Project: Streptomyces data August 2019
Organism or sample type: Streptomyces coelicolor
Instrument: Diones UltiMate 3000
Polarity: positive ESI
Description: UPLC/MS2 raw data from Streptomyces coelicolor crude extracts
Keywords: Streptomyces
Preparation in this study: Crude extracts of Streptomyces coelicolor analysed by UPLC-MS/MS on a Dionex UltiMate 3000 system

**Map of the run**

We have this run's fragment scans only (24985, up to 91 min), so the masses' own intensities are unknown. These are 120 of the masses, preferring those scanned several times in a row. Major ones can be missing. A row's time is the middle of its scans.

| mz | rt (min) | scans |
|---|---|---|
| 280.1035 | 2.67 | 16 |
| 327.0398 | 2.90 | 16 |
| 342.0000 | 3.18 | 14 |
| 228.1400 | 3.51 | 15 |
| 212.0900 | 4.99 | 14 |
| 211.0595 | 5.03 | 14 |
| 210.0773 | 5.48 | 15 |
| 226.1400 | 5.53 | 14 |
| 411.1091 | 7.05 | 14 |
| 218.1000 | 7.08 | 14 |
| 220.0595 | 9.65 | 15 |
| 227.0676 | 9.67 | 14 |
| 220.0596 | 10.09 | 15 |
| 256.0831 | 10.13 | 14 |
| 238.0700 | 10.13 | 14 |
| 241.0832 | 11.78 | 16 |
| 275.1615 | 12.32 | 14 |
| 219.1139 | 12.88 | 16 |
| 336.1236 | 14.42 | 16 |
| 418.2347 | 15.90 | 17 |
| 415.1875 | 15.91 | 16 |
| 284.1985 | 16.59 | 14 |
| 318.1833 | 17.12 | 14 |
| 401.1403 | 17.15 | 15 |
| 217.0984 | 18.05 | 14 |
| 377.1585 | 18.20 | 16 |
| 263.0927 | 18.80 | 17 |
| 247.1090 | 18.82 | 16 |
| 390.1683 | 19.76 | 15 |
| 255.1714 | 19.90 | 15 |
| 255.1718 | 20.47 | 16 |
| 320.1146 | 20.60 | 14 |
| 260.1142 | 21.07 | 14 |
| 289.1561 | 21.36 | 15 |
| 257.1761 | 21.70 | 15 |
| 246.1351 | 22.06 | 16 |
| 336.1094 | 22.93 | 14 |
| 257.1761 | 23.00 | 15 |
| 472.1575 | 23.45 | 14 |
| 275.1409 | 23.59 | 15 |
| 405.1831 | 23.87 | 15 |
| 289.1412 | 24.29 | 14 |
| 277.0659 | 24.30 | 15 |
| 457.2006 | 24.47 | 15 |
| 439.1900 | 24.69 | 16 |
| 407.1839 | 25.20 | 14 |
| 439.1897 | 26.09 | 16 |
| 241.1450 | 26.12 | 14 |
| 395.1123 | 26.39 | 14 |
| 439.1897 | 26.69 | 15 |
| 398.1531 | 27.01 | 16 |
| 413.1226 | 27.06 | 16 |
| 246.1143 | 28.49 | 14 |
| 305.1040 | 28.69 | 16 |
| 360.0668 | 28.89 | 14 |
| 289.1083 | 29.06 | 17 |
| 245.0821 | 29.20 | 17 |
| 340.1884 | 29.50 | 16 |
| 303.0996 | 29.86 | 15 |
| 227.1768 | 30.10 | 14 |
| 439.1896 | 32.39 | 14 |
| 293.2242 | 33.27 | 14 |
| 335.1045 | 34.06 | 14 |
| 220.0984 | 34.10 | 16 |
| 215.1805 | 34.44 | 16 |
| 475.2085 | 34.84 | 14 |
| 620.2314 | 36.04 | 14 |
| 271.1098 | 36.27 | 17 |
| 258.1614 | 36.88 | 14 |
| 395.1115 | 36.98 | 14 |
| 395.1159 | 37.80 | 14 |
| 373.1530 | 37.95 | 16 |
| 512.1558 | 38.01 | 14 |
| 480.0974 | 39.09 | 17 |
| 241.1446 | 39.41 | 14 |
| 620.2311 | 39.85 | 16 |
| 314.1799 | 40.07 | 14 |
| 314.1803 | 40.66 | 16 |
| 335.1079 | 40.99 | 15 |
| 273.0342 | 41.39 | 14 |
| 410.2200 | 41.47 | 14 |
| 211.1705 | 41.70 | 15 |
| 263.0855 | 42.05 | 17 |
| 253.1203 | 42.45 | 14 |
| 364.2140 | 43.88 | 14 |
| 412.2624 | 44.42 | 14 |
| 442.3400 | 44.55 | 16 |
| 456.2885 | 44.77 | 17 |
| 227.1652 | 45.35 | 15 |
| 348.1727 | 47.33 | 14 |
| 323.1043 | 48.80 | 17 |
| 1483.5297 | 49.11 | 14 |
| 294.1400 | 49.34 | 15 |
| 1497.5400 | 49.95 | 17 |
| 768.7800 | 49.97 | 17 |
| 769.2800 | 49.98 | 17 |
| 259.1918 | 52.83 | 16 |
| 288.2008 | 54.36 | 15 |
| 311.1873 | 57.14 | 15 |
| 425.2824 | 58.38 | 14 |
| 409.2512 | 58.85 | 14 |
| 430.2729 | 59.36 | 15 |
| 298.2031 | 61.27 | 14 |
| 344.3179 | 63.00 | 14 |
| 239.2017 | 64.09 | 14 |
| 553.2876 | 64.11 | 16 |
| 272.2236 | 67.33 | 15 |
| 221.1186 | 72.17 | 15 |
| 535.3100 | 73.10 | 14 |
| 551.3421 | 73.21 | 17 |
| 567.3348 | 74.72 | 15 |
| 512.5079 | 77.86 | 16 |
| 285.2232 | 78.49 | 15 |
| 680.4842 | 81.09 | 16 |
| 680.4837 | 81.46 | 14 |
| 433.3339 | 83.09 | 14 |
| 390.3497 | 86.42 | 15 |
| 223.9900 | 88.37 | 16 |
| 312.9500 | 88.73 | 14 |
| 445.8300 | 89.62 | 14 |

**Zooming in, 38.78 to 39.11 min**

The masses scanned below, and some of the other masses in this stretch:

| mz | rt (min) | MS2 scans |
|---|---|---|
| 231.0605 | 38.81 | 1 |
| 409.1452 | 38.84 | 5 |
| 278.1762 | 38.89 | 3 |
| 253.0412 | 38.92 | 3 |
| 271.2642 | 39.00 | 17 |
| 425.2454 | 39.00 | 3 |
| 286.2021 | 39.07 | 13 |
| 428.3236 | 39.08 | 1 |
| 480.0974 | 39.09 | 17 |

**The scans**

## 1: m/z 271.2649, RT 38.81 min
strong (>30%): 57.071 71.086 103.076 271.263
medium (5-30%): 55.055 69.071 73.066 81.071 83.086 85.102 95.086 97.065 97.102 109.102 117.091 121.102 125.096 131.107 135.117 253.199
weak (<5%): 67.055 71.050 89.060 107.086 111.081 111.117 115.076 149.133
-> Ion C17H35O2+, likely [M+H]+ of C17H34O2; structure open. (p = 0.99). Likely class: Fatty Acyls.
Candidates for C17H34O2 [M+H]+, with the chance of each:
- Methyl hexadecanoate, CCCCCCCCCCCCCCCC(=O)OC 38%
- not listed 62%
Peak formulas, by exact mass:
- m/z 55.055 C4H7+
- m/z 57.071 C4H9+
- m/z 67.055 C5H7+
- m/z 69.071 C5H9+
- m/z 71.050 C4H7O+
- m/z 71.086 C5H11+
- m/z 73.066 C4H9O+
- m/z 81.071 C6H9+
- m/z 83.086 C6H11+
- m/z 85.102 C6H13+
- m/z 95.086 C7H11+
- m/z 97.065 C6H9O+
- m/z 97.102 C7H13+
- m/z 103.076 C5H11O2+
- m/z 107.086 C8H11+
- m/z 109.102 C8H13+
- m/z 111.081 C7H11O+
- m/z 111.117 C8H15+
- m/z 115.076 C6H11O2+
- m/z 117.091 C6H13O2+
- m/z 121.102 C9H13+
- m/z 125.096 C8H13O+
- m/z 131.107 C7H15O2+
- m/z 135.117 C10H15+
- m/z 149.133 C11H17+
- m/z 271.263 precursor

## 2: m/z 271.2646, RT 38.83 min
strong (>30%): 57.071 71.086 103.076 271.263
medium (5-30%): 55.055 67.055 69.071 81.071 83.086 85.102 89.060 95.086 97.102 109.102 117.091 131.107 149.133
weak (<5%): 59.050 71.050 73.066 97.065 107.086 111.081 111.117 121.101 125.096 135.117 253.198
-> Ion C17H35O2+, likely [M+H]+ of C17H34O2; structure open. (p = 0.99).
Candidates for C17H34O2 [M+H]+, with the chance of each:
- Methyl hexadecanoate, CCCCCCCCCCCCCCCC(=O)OC 38%
- not listed 62%
Peak formulas, by exact mass:
- m/z 55.055 C4H7+
- m/z 57.071 C4H9+
- m/z 59.050 C3H7O+
- m/z 67.055 C5H7+
- m/z 69.071 C5H9+
- m/z 71.050 C4H7O+
- m/z 71.086 C5H11+
- m/z 73.066 C4H9O+
- m/z 81.071 C6H9+
- m/z 83.086 C6H11+
- m/z 85.102 C6H13+
- m/z 95.086 C7H11+
- m/z 97.065 C6H9O+
- m/z 97.102 C7H13+
- m/z 103.076 C5H11O2+
- m/z 107.086 C8H11+
- m/z 109.102 C8H13+
- m/z 111.081 C7H11O+
- m/z 111.117 C8H15+
- m/z 117.091 C6H13O2+
- m/z 121.101 C9H13+
- m/z 125.096 C8H13O+
- m/z 131.107 C7H15O2+
- m/z 135.117 C10H15+
- m/z 149.133 C11H17+
- m/z 271.263 precursor

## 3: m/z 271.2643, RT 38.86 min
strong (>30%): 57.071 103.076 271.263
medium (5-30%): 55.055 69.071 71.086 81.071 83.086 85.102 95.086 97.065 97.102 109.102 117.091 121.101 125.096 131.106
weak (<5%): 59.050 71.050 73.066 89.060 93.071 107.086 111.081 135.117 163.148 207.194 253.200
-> Ion C17H35O2+, likely [M+H]+ of C17H34O2; structure open. (p = 0.99). Likely class: Fatty Acyls.
Candidates for C17H34O2 [M+H]+, with the chance of each:
- Methyl hexadecanoate, CCCCCCCCCCCCCCCC(=O)OC 38%
- not listed 62%
Peak formulas, by exact mass:
- m/z 55.055 C4H7+
- m/z 57.071 C4H9+
- m/z 59.050 C3H7O+
- m/z 69.071 C5H9+
- m/z 71.050 C4H7O+
- m/z 71.086 C5H11+
- m/z 73.066 C4H9O+
- m/z 81.071 C6H9+
- m/z 83.086 C6H11+
- m/z 85.102 C6H13+
- m/z 93.071 C7H9+
- m/z 95.086 C7H11+
- m/z 97.065 C6H9O+
- m/z 97.102 C7H13+
- m/z 103.076 C5H11O2+
- m/z 107.086 C8H11+
- m/z 109.102 C8H13+
- m/z 111.081 C7H11O+
- m/z 117.091 C6H13O2+
- m/z 121.101 C9H13+
- m/z 125.096 C8H13O+
- m/z 131.106 C7H15O2+
- m/z 135.117 C10H15+
- m/z 271.263 precursor

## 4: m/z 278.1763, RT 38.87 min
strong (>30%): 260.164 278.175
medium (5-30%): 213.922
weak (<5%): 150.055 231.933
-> The ion is C16H24NO3+. (p = 0.98).
Candidates for C16H23NO3 [M+H]+, with the chance of each:
- Neohuperzinine, CC1CC2C(=O)C(O)C3=CCCN4CCCC32C4(O)C1 14%
- CC1CC2C(=O)C(O)=C3CCCN4CCCC2(O)C34C1 10%
- CC1CC2(O)N3CCC=C4C(O)CC(C1=O)C42CCC3 7%
- O=C1CC2CC3CC14C(O)CCN1CCCC24C1(O)C3 4%
- not listed 65%
Peak formulas, by exact mass:
- m/z 260.164 C16H22NO2+
- m/z 278.175 precursor

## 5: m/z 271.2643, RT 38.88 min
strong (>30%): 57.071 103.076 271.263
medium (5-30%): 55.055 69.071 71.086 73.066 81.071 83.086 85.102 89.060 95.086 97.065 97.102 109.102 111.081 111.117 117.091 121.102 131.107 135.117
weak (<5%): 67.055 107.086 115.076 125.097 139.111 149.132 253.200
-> Ion C17H35O2+, likely [M+H]+ of C17H34O2; structure open. (p = 0.99). Likely class: Fatty Acyls.
Candidates for C17H34O2 [M+H]+, with the chance of each:
- Methyl hexadecanoate, CCCCCCCCCCCCCCCC(=O)OC 38%
- not listed 62%
Peak formulas, by exact mass:
- m/z 55.055 C4H7+
- m/z 57.071 C4H9+
- m/z 67.055 C5H7+
- m/z 69.071 C5H9+
- m/z 71.086 C5H11+
- m/z 73.066 C4H9O+
- m/z 81.071 C6H9+
- m/z 83.086 C6H11+
- m/z 85.102 C6H13+
- m/z 95.086 C7H11+
- m/z 97.065 C6H9O+
- m/z 97.102 C7H13+
- m/z 103.076 C5H11O2+
- m/z 107.086 C8H11+
- m/z 109.102 C8H13+
- m/z 111.081 C7H11O+
- m/z 111.117 C8H15+
- m/z 115.076 C6H11O2+
- m/z 117.091 C6H13O2+
- m/z 121.102 C9H13+
- m/z 125.097 C8H13O+
- m/z 131.107 C7H15O2+
- m/z 135.117 C10H15+
- m/z 139.111 C9H15O+
- m/z 149.132 C11H17+
- m/z 271.263 precursor

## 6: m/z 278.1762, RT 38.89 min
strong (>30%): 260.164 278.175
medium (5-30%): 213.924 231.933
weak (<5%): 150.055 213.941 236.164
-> Tentative composition C16H24NO3+. (p = 0.88).
Peak formulas, by exact mass:
- m/z 260.164 C16H22NO2+
- m/z 278.175 precursor

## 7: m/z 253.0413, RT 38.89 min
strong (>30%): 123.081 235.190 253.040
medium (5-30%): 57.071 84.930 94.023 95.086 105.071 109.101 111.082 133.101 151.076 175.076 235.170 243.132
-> Tentative composition C12H10N2NaOS+. Another ion of the same compound would help confirm this.

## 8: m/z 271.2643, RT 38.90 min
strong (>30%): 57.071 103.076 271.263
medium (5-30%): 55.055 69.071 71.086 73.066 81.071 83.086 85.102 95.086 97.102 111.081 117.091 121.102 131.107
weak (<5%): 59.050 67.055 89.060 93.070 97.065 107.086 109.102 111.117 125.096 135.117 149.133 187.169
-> Ion C17H35O2+, likely [M+H]+ of C17H34O2; structure open. (p = 0.99). Likely class: Fatty Acyls.
Candidates for C17H34O2 [M+H]+, with the chance of each:
- Methyl hexadecanoate, CCCCCCCCCCCCCCCC(=O)OC 38%
- not listed 62%
Peak formulas, by exact mass:
- m/z 55.055 C4H7+
- m/z 57.071 C4H9+
- m/z 59.050 C3H7O+
- m/z 67.055 C5H7+
- m/z 69.071 C5H9+
- m/z 71.086 C5H11+
- m/z 73.066 C4H9O+
- m/z 81.071 C6H9+
- m/z 83.086 C6H11+
- m/z 85.102 C6H13+
- m/z 93.070 C7H9+
- m/z 95.086 C7H11+
- m/z 97.065 C6H9O+
- m/z 97.102 C7H13+
- m/z 103.076 C5H11O2+
- m/z 107.086 C8H11+
- m/z 109.102 C8H13+
- m/z 111.081 C7H11O+
- m/z 111.117 C8H15+
- m/z 117.091 C6H13O2+
- m/z 121.102 C9H13+
- m/z 125.096 C8H13O+
- m/z 131.107 C7H15O2+
- m/z 135.117 C10H15+
- m/z 149.133 C11H17+
- m/z 187.169 C11H23O2+
- m/z 271.263 precursor

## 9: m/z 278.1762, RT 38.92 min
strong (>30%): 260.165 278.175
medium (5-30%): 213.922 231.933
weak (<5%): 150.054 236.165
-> The ion is C16H24NO3+. (p = 0.93).
Candidates for C16H23NO3 [M+H]+, with the chance of each:
- CC1CC2CC(=O)C3(O)CC4CN5CCCC23C5(C1)O4 11%
- not listed 89%
Peak formulas, by exact mass:
- m/z 260.165 C16H22NO2+
- m/z 278.175 precursor

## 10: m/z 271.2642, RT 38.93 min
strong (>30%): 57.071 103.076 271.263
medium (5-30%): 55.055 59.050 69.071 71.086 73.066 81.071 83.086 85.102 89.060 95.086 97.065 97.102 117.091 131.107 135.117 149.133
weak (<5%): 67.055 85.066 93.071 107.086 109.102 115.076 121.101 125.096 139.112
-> Ion C17H35O2+, likely [M+H]+ of C17H34O2; structure open. (p = 0.99). Likely class: Fatty Acyls.
Candidates for C17H34O2 [M+H]+, with the chance of each:
- Methyl hexadecanoate, CCCCCCCCCCCCCCCC(=O)OC 38%
- not listed 62%
Peak formulas, by exact mass:
- m/z 55.055 C4H7+
- m/z 57.071 C4H9+
- m/z 59.050 C3H7O+
- m/z 67.055 C5H7+
- m/z 69.071 C5H9+
- m/z 71.086 C5H11+
- m/z 73.066 C4H9O+
- m/z 81.071 C6H9+
- m/z 83.086 C6H11+
- m/z 85.066 C5H9O+
- m/z 85.102 C6H13+
- m/z 93.071 C7H9+
- m/z 95.086 C7H11+
- m/z 97.065 C6H9O+
- m/z 97.102 C7H13+
- m/z 103.076 C5H11O2+
- m/z 107.086 C8H11+
- m/z 109.102 C8H13+
- m/z 115.076 C6H11O2+
- m/z 117.091 C6H13O2+
- m/z 121.101 C9H13+
- m/z 125.096 C8H13O+
- m/z 131.107 C7H15O2+
- m/z 135.117 C10H15+
- m/z 139.112 C9H15O+
- m/z 149.133 C11H17+
- m/z 271.263 precursor

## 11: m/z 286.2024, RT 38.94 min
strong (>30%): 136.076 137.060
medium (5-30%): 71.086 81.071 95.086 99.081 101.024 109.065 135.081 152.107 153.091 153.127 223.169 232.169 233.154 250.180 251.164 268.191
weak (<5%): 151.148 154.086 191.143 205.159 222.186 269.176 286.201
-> The ion is C15H28NO4+. (p = 1.00).
Peak formulas, by exact mass:
- m/z 71.086 C5H11+
- m/z 81.071 C6H9+
- m/z 95.086 C7H11+
- m/z 99.081 C6H11O+
- m/z 101.024 C4H5O3+
- m/z 109.065 C7H9O+
- m/z 135.081 C9H11O+
- m/z 136.076 C8H10NO+
- m/z 137.060 C8H9O2+
- m/z 151.148 C11H19+
- m/z 152.107 C9H14NO+
- m/z 153.091 C9H13O2+
- m/z 153.127 C10H17O+
- m/z 154.086 C8H12NO2+
- m/z 205.159 C14H21O+
- m/z 223.169 C14H23O2+
- m/z 232.169 C15H22NO+
- m/z 233.154 C15H21O2+
- m/z 250.180 C15H24NO2+
- m/z 251.164 C15H23O3+
- m/z 268.191 C15H26NO3+
- m/z 286.201 precursor

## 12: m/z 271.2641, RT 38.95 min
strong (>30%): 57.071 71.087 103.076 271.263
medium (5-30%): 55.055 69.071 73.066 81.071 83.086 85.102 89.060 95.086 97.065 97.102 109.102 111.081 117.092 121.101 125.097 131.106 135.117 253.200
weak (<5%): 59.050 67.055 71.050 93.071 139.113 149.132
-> Ion C17H35O2+, likely [M+H]+ of C17H34O2; structure open. (p = 0.99). Likely class: Fatty Acyls.
Candidates for C17H34O2 [M+H]+, with the chance of each:
- Methyl hexadecanoate, CCCCCCCCCCCCCCCC(=O)OC 38%
- not listed 62%
Peak formulas, by exact mass:
- m/z 55.055 C4H7+
- m/z 57.071 C4H9+
- m/z 59.050 C3H7O+
- m/z 67.055 C5H7+
- m/z 69.071 C5H9+
- m/z 71.050 C4H7O+
- m/z 71.087 C5H11+
- m/z 73.066 C4H9O+
- m/z 81.071 C6H9+
- m/z 83.086 C6H11+
- m/z 85.102 C6H13+
- m/z 93.071 C7H9+
- m/z 95.086 C7H11+
- m/z 97.065 C6H9O+
- m/z 97.102 C7H13+
- m/z 103.076 C5H11O2+
- m/z 109.102 C8H13+
- m/z 111.081 C7H11O+
- m/z 117.092 C6H13O2+
- m/z 121.101 C9H13+
- m/z 125.097 C8H13O+
- m/z 131.106 C7H15O2+
- m/z 135.117 C10H15+
- m/z 139.113 C9H15O+
- m/z 149.132 C11H17+
- m/z 271.263 precursor

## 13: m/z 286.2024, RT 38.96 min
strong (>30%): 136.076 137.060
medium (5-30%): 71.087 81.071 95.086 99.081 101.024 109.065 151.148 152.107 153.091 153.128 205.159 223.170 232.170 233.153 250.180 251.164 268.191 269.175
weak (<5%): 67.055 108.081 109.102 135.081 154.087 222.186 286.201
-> The ion is C15H28NO4+. (p = 1.00).
Peak formulas, by exact mass:
- m/z 71.087 C5H11+
- m/z 81.071 C6H9+
- m/z 95.086 C7H11+
- m/z 99.081 C6H11O+
- m/z 101.024 C4H5O3+
- m/z 109.065 C7H9O+
- m/z 135.081 C9H11O+
- m/z 136.076 C8H10NO+
- m/z 137.060 C8H9O2+
- m/z 151.148 C11H19+
- m/z 152.107 C9H14NO+
- m/z 153.091 C9H13O2+
- m/z 153.128 C10H17O+
- m/z 154.087 C8H12NO2+
- m/z 205.159 C14H21O+
- m/z 223.170 C14H23O2+
- m/z 232.170 C15H22NO+
- m/z 233.153 C15H21O2+
- m/z 250.180 C15H24NO2+
- m/z 251.164 C15H23O3+
- m/z 268.191 C15H26NO3+
- m/z 269.175 C15H25O4+
- m/z 286.201 precursor

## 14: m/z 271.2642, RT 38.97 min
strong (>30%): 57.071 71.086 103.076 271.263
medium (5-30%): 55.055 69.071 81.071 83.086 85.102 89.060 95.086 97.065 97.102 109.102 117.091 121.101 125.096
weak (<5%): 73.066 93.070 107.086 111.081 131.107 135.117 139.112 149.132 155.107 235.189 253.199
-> Ion C17H35O2+, likely [M+H]+ of C17H34O2; structure open. (p = 0.98). Likely class: Fatty Acyls.
Candidates for C17H34O2 [M+H]+, with the chance of each:
- Methyl hexadecanoate, CCCCCCCCCCCCCCCC(=O)OC 38%
- not listed 62%
Peak formulas, by exact mass:
- m/z 55.055 C4H7+
- m/z 57.071 C4H9+
- m/z 69.071 C5H9+
- m/z 71.086 C5H11+
- m/z 73.066 C4H9O+
- m/z 81.071 C6H9+
- m/z 83.086 C6H11+
- m/z 85.102 C6H13+
- m/z 93.070 C7H9+
- m/z 95.086 C7H11+
- m/z 97.065 C6H9O+
- m/z 97.102 C7H13+
- m/z 103.076 C5H11O2+
- m/z 107.086 C8H11+
- m/z 109.102 C8H13+
- m/z 111.081 C7H11O+
- m/z 117.091 C6H13O2+
- m/z 121.101 C9H13+
- m/z 125.096 C8H13O+
- m/z 131.107 C7H15O2+
- m/z 135.117 C10H15+
- m/z 139.112 C9H15O+
- m/z 149.132 C11H17+
- m/z 271.263 precursor

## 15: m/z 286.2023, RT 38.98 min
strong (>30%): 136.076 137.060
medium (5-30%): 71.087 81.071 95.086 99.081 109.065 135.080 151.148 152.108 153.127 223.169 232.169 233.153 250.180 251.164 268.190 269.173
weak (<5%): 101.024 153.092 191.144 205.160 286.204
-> The ion is C15H28NO4+. (p = 1.00).
Peak formulas, by exact mass:
- m/z 71.087 C5H11+
- m/z 81.071 C6H9+
- m/z 95.086 C7H11+
- m/z 99.081 C6H11O+
- m/z 101.024 C4H5O3+
- m/z 109.065 C7H9O+
- m/z 135.080 C9H11O+
- m/z 136.076 C8H10NO+
- m/z 137.060 C8H9O2+
- m/z 151.148 C11H19+
- m/z 152.108 C9H14NO+
- m/z 153.092 C9H13O2+
- m/z 153.127 C10H17O+
- m/z 223.169 C14H23O2+
- m/z 232.169 C15H22NO+
- m/z 233.153 C15H21O2+
- m/z 250.180 C15H24NO2+
- m/z 251.164 C15H23O3+
- m/z 268.190 C15H26NO3+
- m/z 286.204 precursor

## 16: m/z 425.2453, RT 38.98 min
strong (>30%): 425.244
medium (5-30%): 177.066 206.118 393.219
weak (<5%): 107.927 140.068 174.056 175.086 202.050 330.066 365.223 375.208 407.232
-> Ion C25H33N2O4+, likely [M+H]+ of C25H32N2O4; structure open. (p = 0.72).
Peak formulas, by exact mass:
- m/z 174.056 C10H8NO2+
- m/z 175.086 C10H11N2O+
- m/z 177.066 C9H9N2O2+
- m/z 202.050 C11H8NO3+
- m/z 206.118 C12H16NO2+
- m/z 365.223 C23H29N2O2+
- m/z 375.208 C24H27N2O2+
- m/z 393.219 C24H29N2O3+
- m/z 407.232 C25H31N2O3+
- m/z 425.244 precursor

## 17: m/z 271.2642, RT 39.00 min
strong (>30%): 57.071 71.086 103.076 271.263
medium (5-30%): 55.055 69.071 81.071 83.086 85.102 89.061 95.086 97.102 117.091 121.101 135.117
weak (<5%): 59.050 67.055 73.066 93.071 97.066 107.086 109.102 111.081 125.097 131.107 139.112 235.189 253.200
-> Ion C17H35O2+, likely [M+H]+ of C17H34O2; structure open. (p = 0.99). Likely class: Fatty Acyls.
Candidates for C17H34O2 [M+H]+, with the chance of each:
- Methyl hexadecanoate, CCCCCCCCCCCCCCCC(=O)OC 38%
- not listed 62%
Peak formulas, by exact mass:
- m/z 55.055 C4H7+
- m/z 57.071 C4H9+
- m/z 59.050 C3H7O+
- m/z 67.055 C5H7+
- m/z 69.071 C5H9+
- m/z 71.086 C5H11+
- m/z 73.066 C4H9O+
- m/z 81.071 C6H9+
- m/z 83.086 C6H11+
- m/z 85.102 C6H13+
- m/z 93.071 C7H9+
- m/z 95.086 C7H11+
- m/z 97.066 C6H9O+
- m/z 97.102 C7H13+
- m/z 103.076 C5H11O2+
- m/z 107.086 C8H11+
- m/z 109.102 C8H13+
- m/z 111.081 C7H11O+
- m/z 117.091 C6H13O2+
- m/z 121.101 C9H13+
- m/z 125.097 C8H13O+
- m/z 131.107 C7H15O2+
- m/z 135.117 C10H15+
- m/z 139.112 C9H15O+
- m/z 271.263 precursor

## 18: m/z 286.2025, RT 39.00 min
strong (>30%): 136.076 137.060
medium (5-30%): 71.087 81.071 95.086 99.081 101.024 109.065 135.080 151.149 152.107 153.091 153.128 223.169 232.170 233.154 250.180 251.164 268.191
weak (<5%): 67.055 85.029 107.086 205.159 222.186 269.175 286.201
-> The ion is C15H28NO4+. (p = 1.00).
Peak formulas, by exact mass:
- m/z 71.087 C5H11+
- m/z 81.071 C6H9+
- m/z 95.086 C7H11+
- m/z 99.081 C6H11O+
- m/z 101.024 C4H5O3+
- m/z 109.065 C7H9O+
- m/z 135.080 C9H11O+
- m/z 136.076 C8H10NO+
- m/z 137.060 C8H9O2+
- m/z 151.149 C11H19+
- m/z 152.107 C9H14NO+
- m/z 153.091 C9H13O2+
- m/z 153.128 C10H17O+
- m/z 205.159 C14H21O+
- m/z 223.169 C14H23O2+
- m/z 232.170 C15H22NO+
- m/z 233.154 C15H21O2+
- m/z 250.180 C15H24NO2+
- m/z 251.164 C15H23O3+
- m/z 268.191 C15H26NO3+
- m/z 269.175 C15H25O4+
- m/z 286.201 precursor

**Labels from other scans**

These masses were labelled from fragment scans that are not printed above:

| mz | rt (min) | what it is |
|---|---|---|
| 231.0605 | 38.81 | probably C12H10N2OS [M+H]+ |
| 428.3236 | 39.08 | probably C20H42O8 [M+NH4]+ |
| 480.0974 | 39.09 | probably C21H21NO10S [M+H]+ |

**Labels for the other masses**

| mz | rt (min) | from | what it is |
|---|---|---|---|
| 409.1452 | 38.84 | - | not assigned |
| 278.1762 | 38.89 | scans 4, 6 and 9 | C16H24NO3+ |
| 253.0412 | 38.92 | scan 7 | tentatively C12H10N2NaOS+ |
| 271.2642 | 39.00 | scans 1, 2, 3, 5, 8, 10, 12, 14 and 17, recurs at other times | probably C17H34O2 [M+H]+ (perhaps background, or a peak's tail) |
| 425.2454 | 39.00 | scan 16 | probably C25H32N2O4 [M+H]+ |
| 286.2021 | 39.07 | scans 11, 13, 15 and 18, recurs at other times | C15H28NO4+ (perhaps background, or a peak's tail) |